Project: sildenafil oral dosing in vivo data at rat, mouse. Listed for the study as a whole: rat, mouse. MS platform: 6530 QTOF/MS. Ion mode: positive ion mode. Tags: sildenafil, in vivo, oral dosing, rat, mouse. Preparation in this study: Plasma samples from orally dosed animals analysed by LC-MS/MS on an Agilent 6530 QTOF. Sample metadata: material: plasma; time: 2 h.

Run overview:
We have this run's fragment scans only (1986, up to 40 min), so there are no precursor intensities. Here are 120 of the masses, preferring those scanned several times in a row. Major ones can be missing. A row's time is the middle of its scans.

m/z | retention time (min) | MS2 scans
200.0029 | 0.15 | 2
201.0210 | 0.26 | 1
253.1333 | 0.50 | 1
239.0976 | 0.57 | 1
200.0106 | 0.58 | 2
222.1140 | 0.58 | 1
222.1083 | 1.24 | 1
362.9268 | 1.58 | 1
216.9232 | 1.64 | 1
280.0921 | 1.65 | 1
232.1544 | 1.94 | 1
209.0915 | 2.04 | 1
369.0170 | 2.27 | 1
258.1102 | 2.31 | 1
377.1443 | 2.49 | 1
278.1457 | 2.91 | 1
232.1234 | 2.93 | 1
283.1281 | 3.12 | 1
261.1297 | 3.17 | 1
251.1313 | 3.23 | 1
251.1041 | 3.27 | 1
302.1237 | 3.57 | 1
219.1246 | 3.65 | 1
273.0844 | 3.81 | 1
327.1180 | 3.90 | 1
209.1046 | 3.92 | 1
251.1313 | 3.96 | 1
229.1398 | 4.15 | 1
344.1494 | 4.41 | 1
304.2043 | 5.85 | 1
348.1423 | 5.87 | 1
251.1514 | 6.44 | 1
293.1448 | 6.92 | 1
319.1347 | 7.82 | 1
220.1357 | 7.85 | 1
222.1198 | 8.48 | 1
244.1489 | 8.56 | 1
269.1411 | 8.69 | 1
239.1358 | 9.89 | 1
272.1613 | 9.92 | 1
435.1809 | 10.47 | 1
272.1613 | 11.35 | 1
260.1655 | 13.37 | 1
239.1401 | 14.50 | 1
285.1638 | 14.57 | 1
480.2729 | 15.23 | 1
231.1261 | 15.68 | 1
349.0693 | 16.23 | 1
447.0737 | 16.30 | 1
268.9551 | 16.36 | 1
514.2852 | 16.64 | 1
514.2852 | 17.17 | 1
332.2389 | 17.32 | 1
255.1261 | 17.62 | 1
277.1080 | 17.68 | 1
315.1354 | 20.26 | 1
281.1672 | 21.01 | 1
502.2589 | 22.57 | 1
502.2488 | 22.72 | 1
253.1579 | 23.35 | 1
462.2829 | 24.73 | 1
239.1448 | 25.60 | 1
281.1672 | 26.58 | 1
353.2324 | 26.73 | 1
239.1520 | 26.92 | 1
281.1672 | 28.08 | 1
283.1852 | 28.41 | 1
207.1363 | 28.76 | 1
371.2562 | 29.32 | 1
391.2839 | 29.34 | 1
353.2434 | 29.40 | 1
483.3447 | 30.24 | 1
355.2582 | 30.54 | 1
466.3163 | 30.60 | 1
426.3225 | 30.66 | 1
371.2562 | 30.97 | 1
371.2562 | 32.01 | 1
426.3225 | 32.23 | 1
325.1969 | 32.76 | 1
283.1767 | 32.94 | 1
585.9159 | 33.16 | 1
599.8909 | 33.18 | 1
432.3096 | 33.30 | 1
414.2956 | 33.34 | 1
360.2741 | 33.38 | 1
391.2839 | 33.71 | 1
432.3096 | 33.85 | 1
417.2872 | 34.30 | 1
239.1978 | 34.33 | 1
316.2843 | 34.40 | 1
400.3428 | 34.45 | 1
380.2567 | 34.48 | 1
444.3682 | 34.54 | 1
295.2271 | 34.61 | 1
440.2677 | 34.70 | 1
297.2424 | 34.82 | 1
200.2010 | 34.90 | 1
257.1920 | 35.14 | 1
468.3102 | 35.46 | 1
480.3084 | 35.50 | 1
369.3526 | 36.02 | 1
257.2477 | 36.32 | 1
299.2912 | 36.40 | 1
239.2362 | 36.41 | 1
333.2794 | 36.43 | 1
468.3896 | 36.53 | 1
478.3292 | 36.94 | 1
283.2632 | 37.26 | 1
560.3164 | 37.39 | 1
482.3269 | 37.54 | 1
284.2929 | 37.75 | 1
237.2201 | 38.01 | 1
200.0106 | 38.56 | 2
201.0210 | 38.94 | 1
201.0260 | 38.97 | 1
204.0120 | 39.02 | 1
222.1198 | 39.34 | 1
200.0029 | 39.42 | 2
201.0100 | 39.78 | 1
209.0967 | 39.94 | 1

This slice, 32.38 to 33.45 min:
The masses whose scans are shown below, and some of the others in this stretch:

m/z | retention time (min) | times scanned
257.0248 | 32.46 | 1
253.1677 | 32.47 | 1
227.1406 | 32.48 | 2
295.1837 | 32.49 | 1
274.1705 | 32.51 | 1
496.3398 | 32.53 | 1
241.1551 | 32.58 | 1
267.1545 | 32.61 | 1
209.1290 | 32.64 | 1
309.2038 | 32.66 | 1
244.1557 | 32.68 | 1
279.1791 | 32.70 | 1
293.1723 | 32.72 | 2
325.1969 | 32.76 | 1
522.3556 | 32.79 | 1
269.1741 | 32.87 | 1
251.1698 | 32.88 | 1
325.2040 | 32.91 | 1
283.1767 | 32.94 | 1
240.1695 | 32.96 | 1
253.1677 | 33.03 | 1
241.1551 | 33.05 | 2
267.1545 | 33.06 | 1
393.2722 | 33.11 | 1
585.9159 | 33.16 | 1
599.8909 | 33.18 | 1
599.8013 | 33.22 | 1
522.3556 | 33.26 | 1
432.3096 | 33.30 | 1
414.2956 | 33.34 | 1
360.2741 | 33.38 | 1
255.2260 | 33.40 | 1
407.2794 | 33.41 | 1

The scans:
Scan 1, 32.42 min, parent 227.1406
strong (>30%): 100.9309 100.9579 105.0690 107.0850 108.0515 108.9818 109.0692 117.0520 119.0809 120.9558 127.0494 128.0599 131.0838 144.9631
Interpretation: Unassigned.

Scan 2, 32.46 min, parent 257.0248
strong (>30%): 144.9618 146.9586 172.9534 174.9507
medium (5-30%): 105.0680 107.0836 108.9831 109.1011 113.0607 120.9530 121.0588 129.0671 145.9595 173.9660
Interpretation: Reads as inorganic or metal-containing ion. Confidence 0.80.

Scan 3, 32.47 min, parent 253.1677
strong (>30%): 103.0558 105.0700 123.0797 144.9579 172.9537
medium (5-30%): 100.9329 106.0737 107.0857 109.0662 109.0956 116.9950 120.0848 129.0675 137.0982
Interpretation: By mass alone: 107.0857 C8H11+, 105.0700 C8H9+.

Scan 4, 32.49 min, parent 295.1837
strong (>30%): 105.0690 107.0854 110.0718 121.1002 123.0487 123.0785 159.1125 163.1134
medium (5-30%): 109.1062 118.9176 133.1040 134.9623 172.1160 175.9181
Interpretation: By mass alone: 107.0854 C8H11+.

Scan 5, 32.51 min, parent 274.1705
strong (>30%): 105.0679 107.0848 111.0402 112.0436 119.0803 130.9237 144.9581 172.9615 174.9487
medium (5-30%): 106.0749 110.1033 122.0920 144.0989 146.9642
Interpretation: No annotation.

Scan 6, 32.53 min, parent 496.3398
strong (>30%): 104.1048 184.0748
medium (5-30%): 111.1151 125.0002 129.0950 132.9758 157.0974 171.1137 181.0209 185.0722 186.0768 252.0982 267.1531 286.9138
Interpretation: Composition C24H51NO7P+; not identified further.

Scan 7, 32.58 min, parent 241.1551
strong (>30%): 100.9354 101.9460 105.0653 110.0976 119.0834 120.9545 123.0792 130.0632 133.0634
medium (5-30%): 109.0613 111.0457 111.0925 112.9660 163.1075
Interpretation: Composition C12H21N2O3+; not identified further. A better scan would help confirm this. Much of the strong signal is not assigned to this ion.

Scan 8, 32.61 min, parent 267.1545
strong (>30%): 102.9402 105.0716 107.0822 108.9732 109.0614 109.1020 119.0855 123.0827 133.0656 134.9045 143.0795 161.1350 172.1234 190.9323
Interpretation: No confident match or formula.

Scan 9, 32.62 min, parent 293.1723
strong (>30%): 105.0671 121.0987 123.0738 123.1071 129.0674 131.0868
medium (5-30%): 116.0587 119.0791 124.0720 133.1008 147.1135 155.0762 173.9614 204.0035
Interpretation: Losses from the precursor: C6H10O4 to 147.1135.

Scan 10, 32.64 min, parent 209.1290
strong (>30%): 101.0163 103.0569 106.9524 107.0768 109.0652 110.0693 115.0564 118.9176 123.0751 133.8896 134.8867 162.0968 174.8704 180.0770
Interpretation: By mass alone: 109.0652 C7H9O+.

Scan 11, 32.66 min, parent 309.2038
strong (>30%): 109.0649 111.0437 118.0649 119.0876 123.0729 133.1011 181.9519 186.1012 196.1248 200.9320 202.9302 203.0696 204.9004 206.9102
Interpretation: By mass alone: 118.0649 C8H8N+, 109.0649 C7H9O+.

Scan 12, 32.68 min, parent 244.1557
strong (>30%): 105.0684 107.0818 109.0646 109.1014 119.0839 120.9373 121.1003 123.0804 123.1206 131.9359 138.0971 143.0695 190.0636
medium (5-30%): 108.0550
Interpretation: By mass alone: 109.1014 C8H13+, 109.0646 C7H9O+, 107.0818 C3H11N2O2+.

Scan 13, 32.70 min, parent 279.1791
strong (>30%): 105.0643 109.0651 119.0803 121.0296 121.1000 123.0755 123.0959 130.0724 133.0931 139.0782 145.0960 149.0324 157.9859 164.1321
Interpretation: By mass alone: 109.0651 C7H9O+.

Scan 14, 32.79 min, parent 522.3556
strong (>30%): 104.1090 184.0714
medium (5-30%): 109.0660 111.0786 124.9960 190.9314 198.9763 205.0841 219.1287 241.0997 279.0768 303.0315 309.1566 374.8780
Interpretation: Composition C26H53NO7P+; not identified further.

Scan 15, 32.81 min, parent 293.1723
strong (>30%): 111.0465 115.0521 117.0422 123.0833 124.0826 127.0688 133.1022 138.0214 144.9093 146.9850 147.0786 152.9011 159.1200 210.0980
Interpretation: Unknown.

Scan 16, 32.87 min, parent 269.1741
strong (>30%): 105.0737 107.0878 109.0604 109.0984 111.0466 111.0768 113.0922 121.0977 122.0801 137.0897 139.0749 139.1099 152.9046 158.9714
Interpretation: By mass alone: 121.0977 C4H13N2O2+.

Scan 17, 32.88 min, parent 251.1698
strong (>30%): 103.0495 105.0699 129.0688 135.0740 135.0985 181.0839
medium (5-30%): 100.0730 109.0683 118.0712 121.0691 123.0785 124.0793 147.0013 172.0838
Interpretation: Unassigned.

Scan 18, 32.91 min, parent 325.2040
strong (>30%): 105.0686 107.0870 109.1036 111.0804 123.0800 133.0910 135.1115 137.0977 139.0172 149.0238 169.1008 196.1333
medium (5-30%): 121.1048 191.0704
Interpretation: By mass alone: 111.0804 C7H11O+.

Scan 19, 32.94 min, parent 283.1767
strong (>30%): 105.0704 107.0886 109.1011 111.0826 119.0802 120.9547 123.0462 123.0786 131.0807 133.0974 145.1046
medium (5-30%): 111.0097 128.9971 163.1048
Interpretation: By mass alone: 133.0974 C5H13N2O2+, 109.1011 C8H13+, 105.0704 C8H9+.

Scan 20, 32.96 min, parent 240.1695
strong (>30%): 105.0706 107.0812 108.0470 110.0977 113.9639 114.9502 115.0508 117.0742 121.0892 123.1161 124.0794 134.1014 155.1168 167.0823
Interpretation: By mass alone: 115.0508 C4H7N2O2+, 107.0812 C3H11N2O2+.

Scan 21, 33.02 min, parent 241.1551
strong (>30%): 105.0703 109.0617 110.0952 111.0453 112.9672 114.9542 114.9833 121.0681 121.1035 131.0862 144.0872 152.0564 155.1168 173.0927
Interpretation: Best ion formula, uncertain: C12H21N2O3+. A better scan would help confirm this. Much of the strong signal is not assigned to this ion.

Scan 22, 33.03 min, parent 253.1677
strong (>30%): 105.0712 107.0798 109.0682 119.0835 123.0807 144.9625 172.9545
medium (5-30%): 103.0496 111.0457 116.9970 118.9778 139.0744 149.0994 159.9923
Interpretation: No confident match or formula.

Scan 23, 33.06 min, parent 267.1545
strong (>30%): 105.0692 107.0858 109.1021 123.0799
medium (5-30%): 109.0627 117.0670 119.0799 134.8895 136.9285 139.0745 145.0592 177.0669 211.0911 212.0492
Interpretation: Losses from the precursor: C4H8 to 211.0911. By mass alone: 107.0858 C8H11+.

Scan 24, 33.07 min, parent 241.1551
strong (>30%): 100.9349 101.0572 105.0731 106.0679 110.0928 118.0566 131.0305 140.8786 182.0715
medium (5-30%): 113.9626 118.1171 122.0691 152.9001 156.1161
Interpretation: Best ion formula, uncertain: C12H21N2O3+. A better scan would help confirm this. Much of the strong signal is not assigned to this ion.

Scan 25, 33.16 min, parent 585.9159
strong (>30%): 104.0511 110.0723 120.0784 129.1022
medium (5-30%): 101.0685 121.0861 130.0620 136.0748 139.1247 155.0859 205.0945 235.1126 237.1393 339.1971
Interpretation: By mass alone: 155.0859 C12H11+, 129.1022 C6H13N2O+, 121.0861 C5H13O3+.

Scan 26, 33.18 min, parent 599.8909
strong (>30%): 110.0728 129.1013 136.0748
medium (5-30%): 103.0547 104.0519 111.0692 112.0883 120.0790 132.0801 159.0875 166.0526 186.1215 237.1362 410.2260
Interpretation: By mass alone: 103.0547 C8H7+.

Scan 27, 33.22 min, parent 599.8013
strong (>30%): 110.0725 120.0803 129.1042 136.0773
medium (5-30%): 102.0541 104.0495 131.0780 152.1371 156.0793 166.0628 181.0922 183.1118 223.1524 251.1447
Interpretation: By mass alone: 104.0495 C7H6N+.

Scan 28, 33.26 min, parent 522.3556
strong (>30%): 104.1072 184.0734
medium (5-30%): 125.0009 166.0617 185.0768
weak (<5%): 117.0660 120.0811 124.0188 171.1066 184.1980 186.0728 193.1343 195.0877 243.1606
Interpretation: [M+H]+ of LPC 18:1, C26H52NO7P (rule-based lipid annotation). Double-bond position and branching are not determined.
Annotated peaks: 104.1072 = C5H14NO+ | 120.0811 = C8H10N+ | 125.0009 = C2H6O4P+ | 184.0734 = C5H15NO4P+

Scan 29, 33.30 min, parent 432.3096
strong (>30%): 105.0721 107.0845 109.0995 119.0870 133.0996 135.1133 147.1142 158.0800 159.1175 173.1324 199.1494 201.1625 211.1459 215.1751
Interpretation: Best ion formula, uncertain: C26H42NO4+. A better scan would help confirm this. Much of the strong signal is not assigned to this ion.

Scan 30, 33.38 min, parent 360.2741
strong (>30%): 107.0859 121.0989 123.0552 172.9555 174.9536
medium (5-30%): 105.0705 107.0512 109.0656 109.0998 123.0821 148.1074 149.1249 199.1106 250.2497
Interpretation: By mass alone: 123.0552 C6H7N2O+, 107.0859 C8H11+, 105.0705 C8H9+.

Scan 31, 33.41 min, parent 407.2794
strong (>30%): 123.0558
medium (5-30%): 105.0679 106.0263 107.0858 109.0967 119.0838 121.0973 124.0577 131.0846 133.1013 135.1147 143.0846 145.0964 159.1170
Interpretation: Best ion formula, uncertain: C24H39O5+. Another ion of the same compound would help confirm this. Much of the strong signal is not assigned to this ion.

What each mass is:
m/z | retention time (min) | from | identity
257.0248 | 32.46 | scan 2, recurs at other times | probably an inorganic or metal-containing ion (perhaps background, or a peak's tail)
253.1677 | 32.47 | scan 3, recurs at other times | unassigned (perhaps background, or a peak's tail)
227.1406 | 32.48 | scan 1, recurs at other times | unassigned (perhaps background, or a peak's tail)
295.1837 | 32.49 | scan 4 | unassigned
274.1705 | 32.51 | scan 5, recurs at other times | unassigned (perhaps background, or a peak's tail)
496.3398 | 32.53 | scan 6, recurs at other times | probably C24H51NO7P+ (perhaps background, or a peak's tail)
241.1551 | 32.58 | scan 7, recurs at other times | probably C12H21N2O3+ (the spectrum may be mixed) (perhaps background, or a peak's tail)
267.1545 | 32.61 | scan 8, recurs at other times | unassigned (perhaps background, or a peak's tail)
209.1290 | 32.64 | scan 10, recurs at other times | unassigned (perhaps background, or a peak's tail)
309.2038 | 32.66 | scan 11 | unassigned
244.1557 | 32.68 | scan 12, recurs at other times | unassigned (perhaps background, or a peak's tail)
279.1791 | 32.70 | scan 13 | unassigned
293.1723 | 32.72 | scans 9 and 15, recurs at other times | unassigned (perhaps background, or a peak's tail)
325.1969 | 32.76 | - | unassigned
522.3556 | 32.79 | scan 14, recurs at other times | probably C26H53NO7P+ (perhaps background, or a peak's tail)
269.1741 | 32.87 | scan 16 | unassigned
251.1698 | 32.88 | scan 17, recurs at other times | unassigned (perhaps background, or a peak's tail)
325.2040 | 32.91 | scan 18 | unassigned
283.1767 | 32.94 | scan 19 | unassigned
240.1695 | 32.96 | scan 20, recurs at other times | unassigned (perhaps background, or a peak's tail)
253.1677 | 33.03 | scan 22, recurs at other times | unassigned (perhaps background, or a peak's tail)
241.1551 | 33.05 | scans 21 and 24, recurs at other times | tentatively C12H21N2O3+ (the spectrum may be mixed) (perhaps background, or a peak's tail)
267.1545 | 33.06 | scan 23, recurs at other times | unassigned (perhaps background, or a peak's tail)
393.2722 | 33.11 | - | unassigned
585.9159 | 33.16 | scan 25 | unassigned
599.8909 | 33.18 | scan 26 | unassigned
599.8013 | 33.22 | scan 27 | unassigned
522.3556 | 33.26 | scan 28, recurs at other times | LPC 18:1, C26H52NO7P [M+H]+ (perhaps background, or a peak's tail)
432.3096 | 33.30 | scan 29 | tentatively C26H42NO4+ (the spectrum may be mixed)
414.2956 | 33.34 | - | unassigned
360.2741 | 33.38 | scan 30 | unassigned
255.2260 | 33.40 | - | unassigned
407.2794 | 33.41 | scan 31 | tentatively C24H39O5+ (the spectrum may be mixed)